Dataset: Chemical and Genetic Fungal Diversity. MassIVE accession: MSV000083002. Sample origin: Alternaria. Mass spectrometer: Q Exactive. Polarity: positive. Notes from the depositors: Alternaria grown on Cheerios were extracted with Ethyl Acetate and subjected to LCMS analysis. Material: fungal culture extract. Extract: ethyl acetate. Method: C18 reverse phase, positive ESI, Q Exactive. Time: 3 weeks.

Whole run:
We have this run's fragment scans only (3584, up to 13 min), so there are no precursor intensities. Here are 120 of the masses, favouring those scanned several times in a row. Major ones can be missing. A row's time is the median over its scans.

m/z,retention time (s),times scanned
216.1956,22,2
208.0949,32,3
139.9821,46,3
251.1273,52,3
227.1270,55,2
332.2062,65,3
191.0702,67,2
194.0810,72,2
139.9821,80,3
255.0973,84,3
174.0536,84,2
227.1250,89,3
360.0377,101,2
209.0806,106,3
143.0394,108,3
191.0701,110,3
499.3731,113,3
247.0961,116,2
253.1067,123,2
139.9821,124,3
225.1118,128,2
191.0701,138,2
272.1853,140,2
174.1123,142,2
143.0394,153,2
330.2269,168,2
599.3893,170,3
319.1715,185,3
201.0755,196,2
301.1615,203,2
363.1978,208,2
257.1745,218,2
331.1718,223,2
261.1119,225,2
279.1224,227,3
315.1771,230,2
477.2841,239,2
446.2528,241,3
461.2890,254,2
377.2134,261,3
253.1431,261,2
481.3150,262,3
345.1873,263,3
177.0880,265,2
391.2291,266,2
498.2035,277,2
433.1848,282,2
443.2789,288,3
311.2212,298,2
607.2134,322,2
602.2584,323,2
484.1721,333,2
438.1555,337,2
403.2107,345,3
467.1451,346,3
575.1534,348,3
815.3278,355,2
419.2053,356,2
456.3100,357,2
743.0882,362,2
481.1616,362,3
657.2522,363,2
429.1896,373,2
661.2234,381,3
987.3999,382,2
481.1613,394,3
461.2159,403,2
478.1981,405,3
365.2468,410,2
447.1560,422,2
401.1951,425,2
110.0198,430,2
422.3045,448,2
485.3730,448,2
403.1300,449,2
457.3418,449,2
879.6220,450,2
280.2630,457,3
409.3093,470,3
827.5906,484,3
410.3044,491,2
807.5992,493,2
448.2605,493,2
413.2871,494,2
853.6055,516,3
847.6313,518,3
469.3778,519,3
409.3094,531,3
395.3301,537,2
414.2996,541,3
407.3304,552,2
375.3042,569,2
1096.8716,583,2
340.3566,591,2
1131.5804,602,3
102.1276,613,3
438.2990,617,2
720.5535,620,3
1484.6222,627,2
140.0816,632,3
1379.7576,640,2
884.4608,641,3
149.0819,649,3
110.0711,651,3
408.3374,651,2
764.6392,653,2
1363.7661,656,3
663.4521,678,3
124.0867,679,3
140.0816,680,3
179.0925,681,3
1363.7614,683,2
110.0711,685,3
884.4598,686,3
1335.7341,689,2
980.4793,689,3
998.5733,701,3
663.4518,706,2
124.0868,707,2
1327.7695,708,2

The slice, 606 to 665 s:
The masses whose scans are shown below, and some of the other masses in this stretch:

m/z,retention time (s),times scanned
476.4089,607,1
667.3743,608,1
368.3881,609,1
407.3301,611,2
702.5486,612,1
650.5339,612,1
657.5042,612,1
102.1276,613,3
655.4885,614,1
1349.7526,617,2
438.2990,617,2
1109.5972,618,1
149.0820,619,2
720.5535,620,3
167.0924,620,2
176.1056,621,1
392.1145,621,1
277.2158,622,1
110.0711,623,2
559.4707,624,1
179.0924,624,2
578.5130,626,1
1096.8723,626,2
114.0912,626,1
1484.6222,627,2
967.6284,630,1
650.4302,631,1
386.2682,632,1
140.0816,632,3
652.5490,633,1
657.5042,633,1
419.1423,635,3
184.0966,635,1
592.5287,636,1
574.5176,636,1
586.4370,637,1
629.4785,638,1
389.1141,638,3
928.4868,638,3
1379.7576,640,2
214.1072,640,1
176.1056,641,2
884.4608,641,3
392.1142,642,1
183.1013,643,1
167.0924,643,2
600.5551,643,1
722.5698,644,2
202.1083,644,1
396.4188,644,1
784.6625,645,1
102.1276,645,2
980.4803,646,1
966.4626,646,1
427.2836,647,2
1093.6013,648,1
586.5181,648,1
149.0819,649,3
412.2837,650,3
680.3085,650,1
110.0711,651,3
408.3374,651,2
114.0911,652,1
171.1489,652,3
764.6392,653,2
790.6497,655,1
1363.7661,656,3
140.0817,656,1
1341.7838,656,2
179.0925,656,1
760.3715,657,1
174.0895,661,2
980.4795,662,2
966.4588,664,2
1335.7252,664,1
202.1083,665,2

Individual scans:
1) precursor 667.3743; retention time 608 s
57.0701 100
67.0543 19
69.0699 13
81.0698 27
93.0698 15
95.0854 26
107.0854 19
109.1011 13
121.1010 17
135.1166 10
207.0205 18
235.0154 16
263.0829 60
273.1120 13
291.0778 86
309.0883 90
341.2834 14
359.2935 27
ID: Low-mass fragments fit 107.0854 C8H11+, 95.0854 C7H11+, 81.0698 C6H9+, 67.0543 C5H7+, 57.0701 C4H9+. Formula candidates: C39H56O7P+, score 0.32.

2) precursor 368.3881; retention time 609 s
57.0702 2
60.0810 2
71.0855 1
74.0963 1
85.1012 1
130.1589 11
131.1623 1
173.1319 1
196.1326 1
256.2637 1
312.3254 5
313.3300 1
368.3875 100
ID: Peaks explained: 312.3254 C20H42NO+, 130.1589 C8H20N+, 74.0963 C4H12N+, 71.0855 C5H11+, 60.0810 C3H10N+, 57.0702 C4H9+. Ion C24H50NO+, likely [M+H]+ of C24H49NO; structure open. Estimated probability 0.97. Likely class: Fatty Acyls.
Structure candidates for C24H49NO [M+H]+, most likely first: 50% N,N-dibutylhexadecanamide, CCCCCCCCCCCCCCCC(=O)N(CCCC)CCCC; 50% something else

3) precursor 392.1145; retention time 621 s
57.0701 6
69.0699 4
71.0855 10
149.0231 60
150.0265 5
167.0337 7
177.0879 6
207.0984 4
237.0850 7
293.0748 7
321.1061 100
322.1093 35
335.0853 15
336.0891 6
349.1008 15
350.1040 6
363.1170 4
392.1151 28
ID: Low-mass fragments fit 71.0855 C5H11+, 57.0701 C4H9+.

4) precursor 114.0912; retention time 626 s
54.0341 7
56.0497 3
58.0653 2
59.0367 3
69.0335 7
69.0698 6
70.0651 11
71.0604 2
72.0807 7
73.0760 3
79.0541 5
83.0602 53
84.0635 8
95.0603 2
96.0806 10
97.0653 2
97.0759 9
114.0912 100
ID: Precursor loses H2O to 96.0806, C2H2O to 72.0807, CH3NO to 69.0698, C2H7N to 69.0335. Assigned ions: 96.0806 C6H10N+, 72.0807 C4H10N+, 70.0651 C4H8N+. Ion C6H12NO+, likely [M+H]+ of C6H11NO; structure open.

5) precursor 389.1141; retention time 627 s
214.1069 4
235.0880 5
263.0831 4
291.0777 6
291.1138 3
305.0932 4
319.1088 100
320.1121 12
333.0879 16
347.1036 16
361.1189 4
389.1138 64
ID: Reads as metal adduct ion. Estimated probability 0.74.

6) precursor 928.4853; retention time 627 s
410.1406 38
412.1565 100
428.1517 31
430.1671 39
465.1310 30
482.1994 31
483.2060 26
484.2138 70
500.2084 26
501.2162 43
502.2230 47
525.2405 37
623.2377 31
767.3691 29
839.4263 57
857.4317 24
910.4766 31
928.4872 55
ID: Precursor loses H2O to 910.4766.

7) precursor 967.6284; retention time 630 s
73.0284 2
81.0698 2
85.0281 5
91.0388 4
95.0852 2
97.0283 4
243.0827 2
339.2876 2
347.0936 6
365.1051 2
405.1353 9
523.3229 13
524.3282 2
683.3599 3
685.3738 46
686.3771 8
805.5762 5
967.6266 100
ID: Precursor loses C6H10O5 to 805.5762. Low-mass fragments fit 97.0283 C5H5O2+, 91.0388 C3H7O3+, 85.0281 C4H5O2+, 73.0284 C3H5O2+.

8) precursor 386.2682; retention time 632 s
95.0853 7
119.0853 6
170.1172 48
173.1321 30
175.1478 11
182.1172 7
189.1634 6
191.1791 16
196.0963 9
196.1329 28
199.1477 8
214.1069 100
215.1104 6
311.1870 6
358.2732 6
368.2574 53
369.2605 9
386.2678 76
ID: Precursor loses H2O to 368.2574. Assigned ions: 368.2574 C24H34NO2+, 196.1329 C11H18NO2+, 173.1321 C13H17+, 170.1172 C9H16NO2+. Ion C24H36NO3+, likely [M+H]+ of C24H35NO3; structure open. Estimated probability 0.92.

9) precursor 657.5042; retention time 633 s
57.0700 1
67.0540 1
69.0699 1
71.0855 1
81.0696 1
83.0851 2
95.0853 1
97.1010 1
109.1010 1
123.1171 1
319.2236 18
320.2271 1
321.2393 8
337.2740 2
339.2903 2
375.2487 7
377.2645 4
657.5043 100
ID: Assigned ions: 375.2487 C21H36NaO4+, 321.2393 C18H34NaO3+, 319.2236 C18H32NaO3+. Tentative composition C39H70NaO6+.

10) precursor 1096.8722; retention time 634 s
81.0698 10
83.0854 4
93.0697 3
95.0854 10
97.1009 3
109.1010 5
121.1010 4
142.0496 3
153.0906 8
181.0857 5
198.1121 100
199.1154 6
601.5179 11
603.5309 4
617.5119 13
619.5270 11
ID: Low-mass fragments fit 109.1010 C8H13+, 95.0854 C7H11+, 81.0698 C6H9+.

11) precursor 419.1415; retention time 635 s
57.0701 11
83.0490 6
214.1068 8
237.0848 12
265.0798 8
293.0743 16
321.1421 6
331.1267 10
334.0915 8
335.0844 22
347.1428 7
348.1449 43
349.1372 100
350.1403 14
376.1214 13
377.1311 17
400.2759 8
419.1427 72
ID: Precursor loses C2H2O to 377.1311. Low-mass fragments fit 83.0490 C5H7O+, 57.0701 C4H9+. Formula candidates: C18H24N2NaO8+, score 0.22.

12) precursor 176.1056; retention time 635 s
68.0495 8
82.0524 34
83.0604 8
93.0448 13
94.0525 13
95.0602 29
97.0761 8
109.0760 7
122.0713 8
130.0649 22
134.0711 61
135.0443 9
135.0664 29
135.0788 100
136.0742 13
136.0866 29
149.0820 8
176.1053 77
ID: Precursor loses C2H6O to 130.0649. Low-mass fragments fit 149.0820 C7H9N4+, 136.0866 C7H10N3+, 135.0664 C6H7N4+, 134.0711 C7H8N3+, 130.0649 C9H8N+. Possible markers: 130.0649 (indole methylene).

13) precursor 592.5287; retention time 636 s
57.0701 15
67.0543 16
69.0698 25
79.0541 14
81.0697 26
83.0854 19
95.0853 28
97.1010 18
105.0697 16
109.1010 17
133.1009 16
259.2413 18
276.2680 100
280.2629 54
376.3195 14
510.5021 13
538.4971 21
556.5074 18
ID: Precursor loses 2 H2O to 556.5074, 3 H2O to 538.4971. Assigned ions: 280.2629 C18H34NO+, 276.2680 C19H34N+, 95.0853 C7H11+, 81.0697 C6H9+. Tentative composition C37H70NO4+. Estimated probability 0.81.

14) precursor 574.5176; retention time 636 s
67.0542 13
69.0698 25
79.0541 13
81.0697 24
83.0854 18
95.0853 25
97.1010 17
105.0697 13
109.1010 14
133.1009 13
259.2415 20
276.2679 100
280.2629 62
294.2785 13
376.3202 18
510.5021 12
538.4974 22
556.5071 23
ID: Precursor loses H2O to 556.5071, 2 H2O to 538.4974, CH2O2 + H2O to 510.5021. Fragment formulas: 280.2629 C18H34NO+, 276.2679 C19H34N+. Probably Cer 37:4;O2, C37H67NO3, as [M+H]+. Estimated probability 0.79.

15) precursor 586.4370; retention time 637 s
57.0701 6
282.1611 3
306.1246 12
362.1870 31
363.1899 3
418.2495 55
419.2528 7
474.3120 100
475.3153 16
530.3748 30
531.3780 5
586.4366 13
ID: Precursor loses C4H8 to 530.3748. Assigned ions: 474.3120 C28H45NO3P+, 418.2495 C24H37NO3P+, 362.1870 C20H29NO3P+. Ion C36H61NO3P+, likely [M+H]+ of C36H60NO3P; structure open. Estimated probability 0.83. Likely class: Benzene and substituted derivatives.
Structure candidates for C36H60NO3P [M+H]+, most likely first: 11% CCCCN(CCCC)P(=O)(Oc1ccc(C(C)(C)C)cc1C(C)(C)C)Oc1ccc(C(C)(C)C)cc1C(C)(C)C (in silico); 3% CC(C)(C)c1cc(C(C)(C)C)c(OP(N)(=O)Oc2c(C(C)(C)C)cc(C(C)(C)C)cc2C(C)(C)C)c(C(C)(C)C)c1 (in silico); 86% something else

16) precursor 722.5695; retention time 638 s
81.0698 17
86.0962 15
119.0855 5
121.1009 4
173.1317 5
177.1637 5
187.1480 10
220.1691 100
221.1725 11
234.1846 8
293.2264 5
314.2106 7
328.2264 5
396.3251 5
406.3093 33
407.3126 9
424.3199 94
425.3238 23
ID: Tentative composition C46H76NO5+. This ion alone may not settle the call. Estimated probability 0.53.

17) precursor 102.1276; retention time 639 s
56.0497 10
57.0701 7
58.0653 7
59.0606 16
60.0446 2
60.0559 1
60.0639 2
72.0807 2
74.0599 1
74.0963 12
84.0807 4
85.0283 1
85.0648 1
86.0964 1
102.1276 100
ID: Precursor loses C2H4 to 74.0963, C2H7N to 57.0701. Fragments: 74.0963 C4H12N+, 58.0653 C3H8N+, 57.0701 C4H9+. Ion formula C6H16N+; adduct and structure open.

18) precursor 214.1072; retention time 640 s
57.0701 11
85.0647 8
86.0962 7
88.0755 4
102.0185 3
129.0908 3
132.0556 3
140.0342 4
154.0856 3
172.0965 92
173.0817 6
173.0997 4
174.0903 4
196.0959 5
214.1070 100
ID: Precursor loses C2H2O to 172.0965. Fragment formulas: 196.0959 C10H14NO3+, 172.0965 C8H14NO3+, 88.0755 C4H10NO+, 86.0962 C5H12N+, 85.0647 C5H9O+, 57.0701 C4H9+. Ion C10H16NO4+, likely [M+H]+ of C10H15NO4; structure open. Estimated probability 0.72.

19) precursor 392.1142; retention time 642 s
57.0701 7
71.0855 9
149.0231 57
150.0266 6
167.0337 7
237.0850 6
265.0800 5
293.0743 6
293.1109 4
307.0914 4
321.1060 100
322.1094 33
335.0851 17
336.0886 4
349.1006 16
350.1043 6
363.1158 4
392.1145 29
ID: Low-mass fragments fit 71.0855 C5H11+, 57.0701 C4H9+.

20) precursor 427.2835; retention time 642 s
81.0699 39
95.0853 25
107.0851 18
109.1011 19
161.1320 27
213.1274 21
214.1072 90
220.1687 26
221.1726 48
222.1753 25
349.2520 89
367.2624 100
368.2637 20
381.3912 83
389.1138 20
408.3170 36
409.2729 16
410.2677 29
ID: Precursor loses H2O to 409.2729, C2H4O2 to 367.2624. Assigned product ions: 367.2624 C25H35O2+, 349.2520 C25H33O+, 81.0699 C6H9+. Tentative composition C27H39O4+. Estimated probability 0.81.

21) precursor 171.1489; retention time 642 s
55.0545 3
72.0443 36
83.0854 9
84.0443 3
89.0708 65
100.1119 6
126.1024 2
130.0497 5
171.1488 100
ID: Peaks explained: 100.1119 C6H14N+, 89.0708 C3H9N2O+, 83.0854 C6H11+, 72.0443 C3H6NO+. Ion C9H19N2O+, likely [M+H]+ of C9H18N2O; structure open. Estimated probability 0.88.
Structure candidates for C9H18N2O [M+H]+, most likely first: 27% 3-Cyclohexyl-1,1-dimethylurea, CN(C)C(=O)NC1CCCCC1; 73% something else

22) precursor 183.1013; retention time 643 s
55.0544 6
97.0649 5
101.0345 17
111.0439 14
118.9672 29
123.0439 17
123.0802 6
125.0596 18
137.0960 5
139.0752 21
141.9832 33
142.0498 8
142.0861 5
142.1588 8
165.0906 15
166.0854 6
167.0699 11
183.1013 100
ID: Precursor loses H2O to 165.0906, CH2O2 to 137.0960, C2H4O2 to 123.0802. Assigned product ions: 167.0699 C9H11O3+, 165.0906 C10H13O2+, 139.0752 C8H11O2+, 125.0596 C7H9O2+, 123.0439 C7H7O2+, 111.0439 C6H7O2+. Ion C10H15O3+, likely [M+H]+ of C10H14O3; structure open. Estimated probability 0.82.

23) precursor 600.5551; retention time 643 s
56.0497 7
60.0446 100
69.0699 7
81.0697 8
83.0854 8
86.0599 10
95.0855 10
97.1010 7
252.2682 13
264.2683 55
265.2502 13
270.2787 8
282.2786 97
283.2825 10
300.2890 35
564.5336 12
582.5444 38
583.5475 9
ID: Peaks explained: 582.5444 C36H72NO4+, 300.2890 C18H38NO2+, 282.2786 C18H36NO+, 264.2683 C18H34N+, 252.2682 C17H34N+, 60.0446 C2H6NO+. Ion formula C36H74NO5+; adduct and structure open. Estimated probability 1.00.

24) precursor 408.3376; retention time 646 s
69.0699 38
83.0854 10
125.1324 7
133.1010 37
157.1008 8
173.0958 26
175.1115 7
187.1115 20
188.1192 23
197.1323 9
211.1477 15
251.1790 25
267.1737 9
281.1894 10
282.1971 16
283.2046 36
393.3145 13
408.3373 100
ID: Low-mass fragments fit 157.1008 C12H13+, 133.1010 C10H13+, 125.1324 C9H17+, 83.0854 C6H11+, 69.0699 C5H9+.

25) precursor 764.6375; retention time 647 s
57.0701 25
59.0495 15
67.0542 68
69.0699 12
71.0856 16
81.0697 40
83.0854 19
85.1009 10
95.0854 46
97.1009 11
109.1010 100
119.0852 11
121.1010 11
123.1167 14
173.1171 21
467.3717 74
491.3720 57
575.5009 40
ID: Assigned ions: 575.5009 C37H67O4+, 491.3720 C30H51O5+, 467.3717 C28H51O5+, 109.1010 C8H13+, 95.0854 C7H11+, 67.0542 C5H7+. Tentative composition C46H86NO7+.

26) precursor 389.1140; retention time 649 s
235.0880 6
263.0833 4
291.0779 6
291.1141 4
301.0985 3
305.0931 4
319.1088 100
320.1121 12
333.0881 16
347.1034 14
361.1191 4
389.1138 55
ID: Reads as metal adduct ion. Estimated probability 0.74.

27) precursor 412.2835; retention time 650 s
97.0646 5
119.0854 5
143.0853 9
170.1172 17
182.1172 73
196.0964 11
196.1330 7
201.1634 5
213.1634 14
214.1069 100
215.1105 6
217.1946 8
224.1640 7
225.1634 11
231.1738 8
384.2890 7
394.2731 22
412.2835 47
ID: Precursor loses H2O to 394.2731. Peaks explained: 394.2731 C26H36NO2+, 182.1172 C10H16NO2+. Ion formula C26H38NO3+; adduct and structure open. Estimated probability 0.99. Likely class: Prenol lipids.

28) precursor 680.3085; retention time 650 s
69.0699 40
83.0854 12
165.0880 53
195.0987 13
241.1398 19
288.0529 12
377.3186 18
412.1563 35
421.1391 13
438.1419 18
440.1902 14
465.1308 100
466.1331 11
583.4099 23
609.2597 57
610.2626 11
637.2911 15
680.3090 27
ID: Low-mass fragments fit 83.0854 C6H11+, 69.0699 C5H9+.

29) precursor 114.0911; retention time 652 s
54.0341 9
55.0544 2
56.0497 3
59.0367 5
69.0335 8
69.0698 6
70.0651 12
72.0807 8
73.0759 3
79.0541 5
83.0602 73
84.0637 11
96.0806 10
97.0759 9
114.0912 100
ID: Precursor loses H2O to 96.0806, C2H2O to 72.0807, C2H7N to 69.0335. Assigned ions: 96.0806 C6H10N+, 70.0651 C4H8N+. Ion C6H12NO+, likely [M+H]+ of C6H11NO; structure open.

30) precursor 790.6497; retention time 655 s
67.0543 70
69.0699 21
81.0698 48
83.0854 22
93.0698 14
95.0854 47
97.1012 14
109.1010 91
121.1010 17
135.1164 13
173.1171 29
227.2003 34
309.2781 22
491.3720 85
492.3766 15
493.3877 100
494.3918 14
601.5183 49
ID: Fragments: 601.5183 C39H69O4+, 493.3877 C30H53O5+, 491.3720 C30H51O5+, 109.1010 C8H13+, 81.0698 C6H9+, 67.0543 C5H7+. Ion C48H88NO7+, likely [M+NH4]+ of C48H84O7; structure open. Estimated probability 0.96. Likely class: Glycerolipids.

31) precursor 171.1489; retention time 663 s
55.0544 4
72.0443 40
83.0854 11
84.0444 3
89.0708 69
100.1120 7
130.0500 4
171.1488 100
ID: Assigned ions: 100.1120 C6H14N+, 89.0708 C3H9N2O+, 84.0444 C4H6NO+, 83.0854 C6H11+, 72.0443 C3H6NO+, 55.0544 C4H7+. Ion C9H19N2O+, likely [M+H]+ of C9H18N2O; structure open. Estimated probability 0.89.
Structure candidates for C9H18N2O [M+H]+, most likely first: 27% 3-Cyclohexyl-1,1-dimethylurea, CN(C)C(=O)NC1CCCCC1; 73% something else

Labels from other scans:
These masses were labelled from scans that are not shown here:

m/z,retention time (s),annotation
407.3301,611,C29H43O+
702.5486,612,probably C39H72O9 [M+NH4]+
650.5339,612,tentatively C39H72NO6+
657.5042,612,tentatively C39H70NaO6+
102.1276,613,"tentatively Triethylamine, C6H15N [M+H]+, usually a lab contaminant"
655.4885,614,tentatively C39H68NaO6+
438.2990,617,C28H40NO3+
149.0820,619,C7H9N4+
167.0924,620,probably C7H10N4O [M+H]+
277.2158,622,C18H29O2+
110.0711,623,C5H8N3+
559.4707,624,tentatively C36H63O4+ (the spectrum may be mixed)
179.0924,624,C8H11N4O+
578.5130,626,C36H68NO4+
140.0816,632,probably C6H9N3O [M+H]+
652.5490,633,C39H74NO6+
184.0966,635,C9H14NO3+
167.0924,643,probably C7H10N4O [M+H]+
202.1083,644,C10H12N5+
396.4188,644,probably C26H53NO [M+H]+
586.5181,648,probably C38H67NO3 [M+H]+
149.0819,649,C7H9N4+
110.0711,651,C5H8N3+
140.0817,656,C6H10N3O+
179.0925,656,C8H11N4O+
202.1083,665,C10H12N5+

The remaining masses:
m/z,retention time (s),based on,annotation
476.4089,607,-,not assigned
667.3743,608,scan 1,not assigned
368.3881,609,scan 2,probably C24H49NO [M+H]+
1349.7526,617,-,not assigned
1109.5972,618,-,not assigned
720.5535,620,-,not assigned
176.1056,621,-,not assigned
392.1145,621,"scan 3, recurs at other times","not assigned (perhaps background, or a peak's tail)"
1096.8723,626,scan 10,not assigned
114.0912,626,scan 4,probably C6H11NO [M+H]+
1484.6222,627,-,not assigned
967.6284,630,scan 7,not assigned
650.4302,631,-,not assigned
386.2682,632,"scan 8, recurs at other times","probably C24H35NO3 [M+H]+ (perhaps background, or a peak's tail)"
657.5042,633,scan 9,tentatively C39H70NaO6+
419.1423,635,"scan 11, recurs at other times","not assigned (perhaps background, or a peak's tail)"
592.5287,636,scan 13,tentatively C37H70NO4+
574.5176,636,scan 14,"likely Cer 37:4;O2, C37H67NO3 [M+H]+"
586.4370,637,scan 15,probably C36H60NO3P [M+H]+
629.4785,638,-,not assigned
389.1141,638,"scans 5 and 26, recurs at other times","probably a metal adduct ion (perhaps background, or a peak's tail)"
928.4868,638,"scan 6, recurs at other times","not assigned (perhaps background, or a peak's tail)"
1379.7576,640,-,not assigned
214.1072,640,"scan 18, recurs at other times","probably C10H15NO4 [M+H]+ (perhaps background, or a peak's tail)"
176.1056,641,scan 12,not assigned
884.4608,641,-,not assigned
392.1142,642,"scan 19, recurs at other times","not assigned (perhaps background, or a peak's tail)"
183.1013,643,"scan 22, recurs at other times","probably C10H14O3 [M+H]+ (perhaps background, or a peak's tail)"
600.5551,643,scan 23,C36H74NO5+
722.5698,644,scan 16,tentatively C46H76NO5+
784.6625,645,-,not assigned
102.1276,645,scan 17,probably C6H16N+
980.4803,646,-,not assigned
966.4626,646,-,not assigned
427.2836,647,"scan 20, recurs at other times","tentatively C27H39O4+ (perhaps background, or a peak's tail)"
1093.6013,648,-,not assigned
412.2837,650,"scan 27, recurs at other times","C26H38NO3+ (perhaps background, or a peak's tail)"
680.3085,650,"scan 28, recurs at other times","not assigned (perhaps background, or a peak's tail)"
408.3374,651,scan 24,not assigned
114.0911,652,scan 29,probably C6H11NO [M+H]+
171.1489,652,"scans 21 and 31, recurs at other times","probably C9H18N2O [M+H]+ (perhaps background, or a peak's tail)"
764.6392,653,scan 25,tentatively C46H86NO7+
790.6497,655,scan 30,probably C48H84O7 [M+NH4]+
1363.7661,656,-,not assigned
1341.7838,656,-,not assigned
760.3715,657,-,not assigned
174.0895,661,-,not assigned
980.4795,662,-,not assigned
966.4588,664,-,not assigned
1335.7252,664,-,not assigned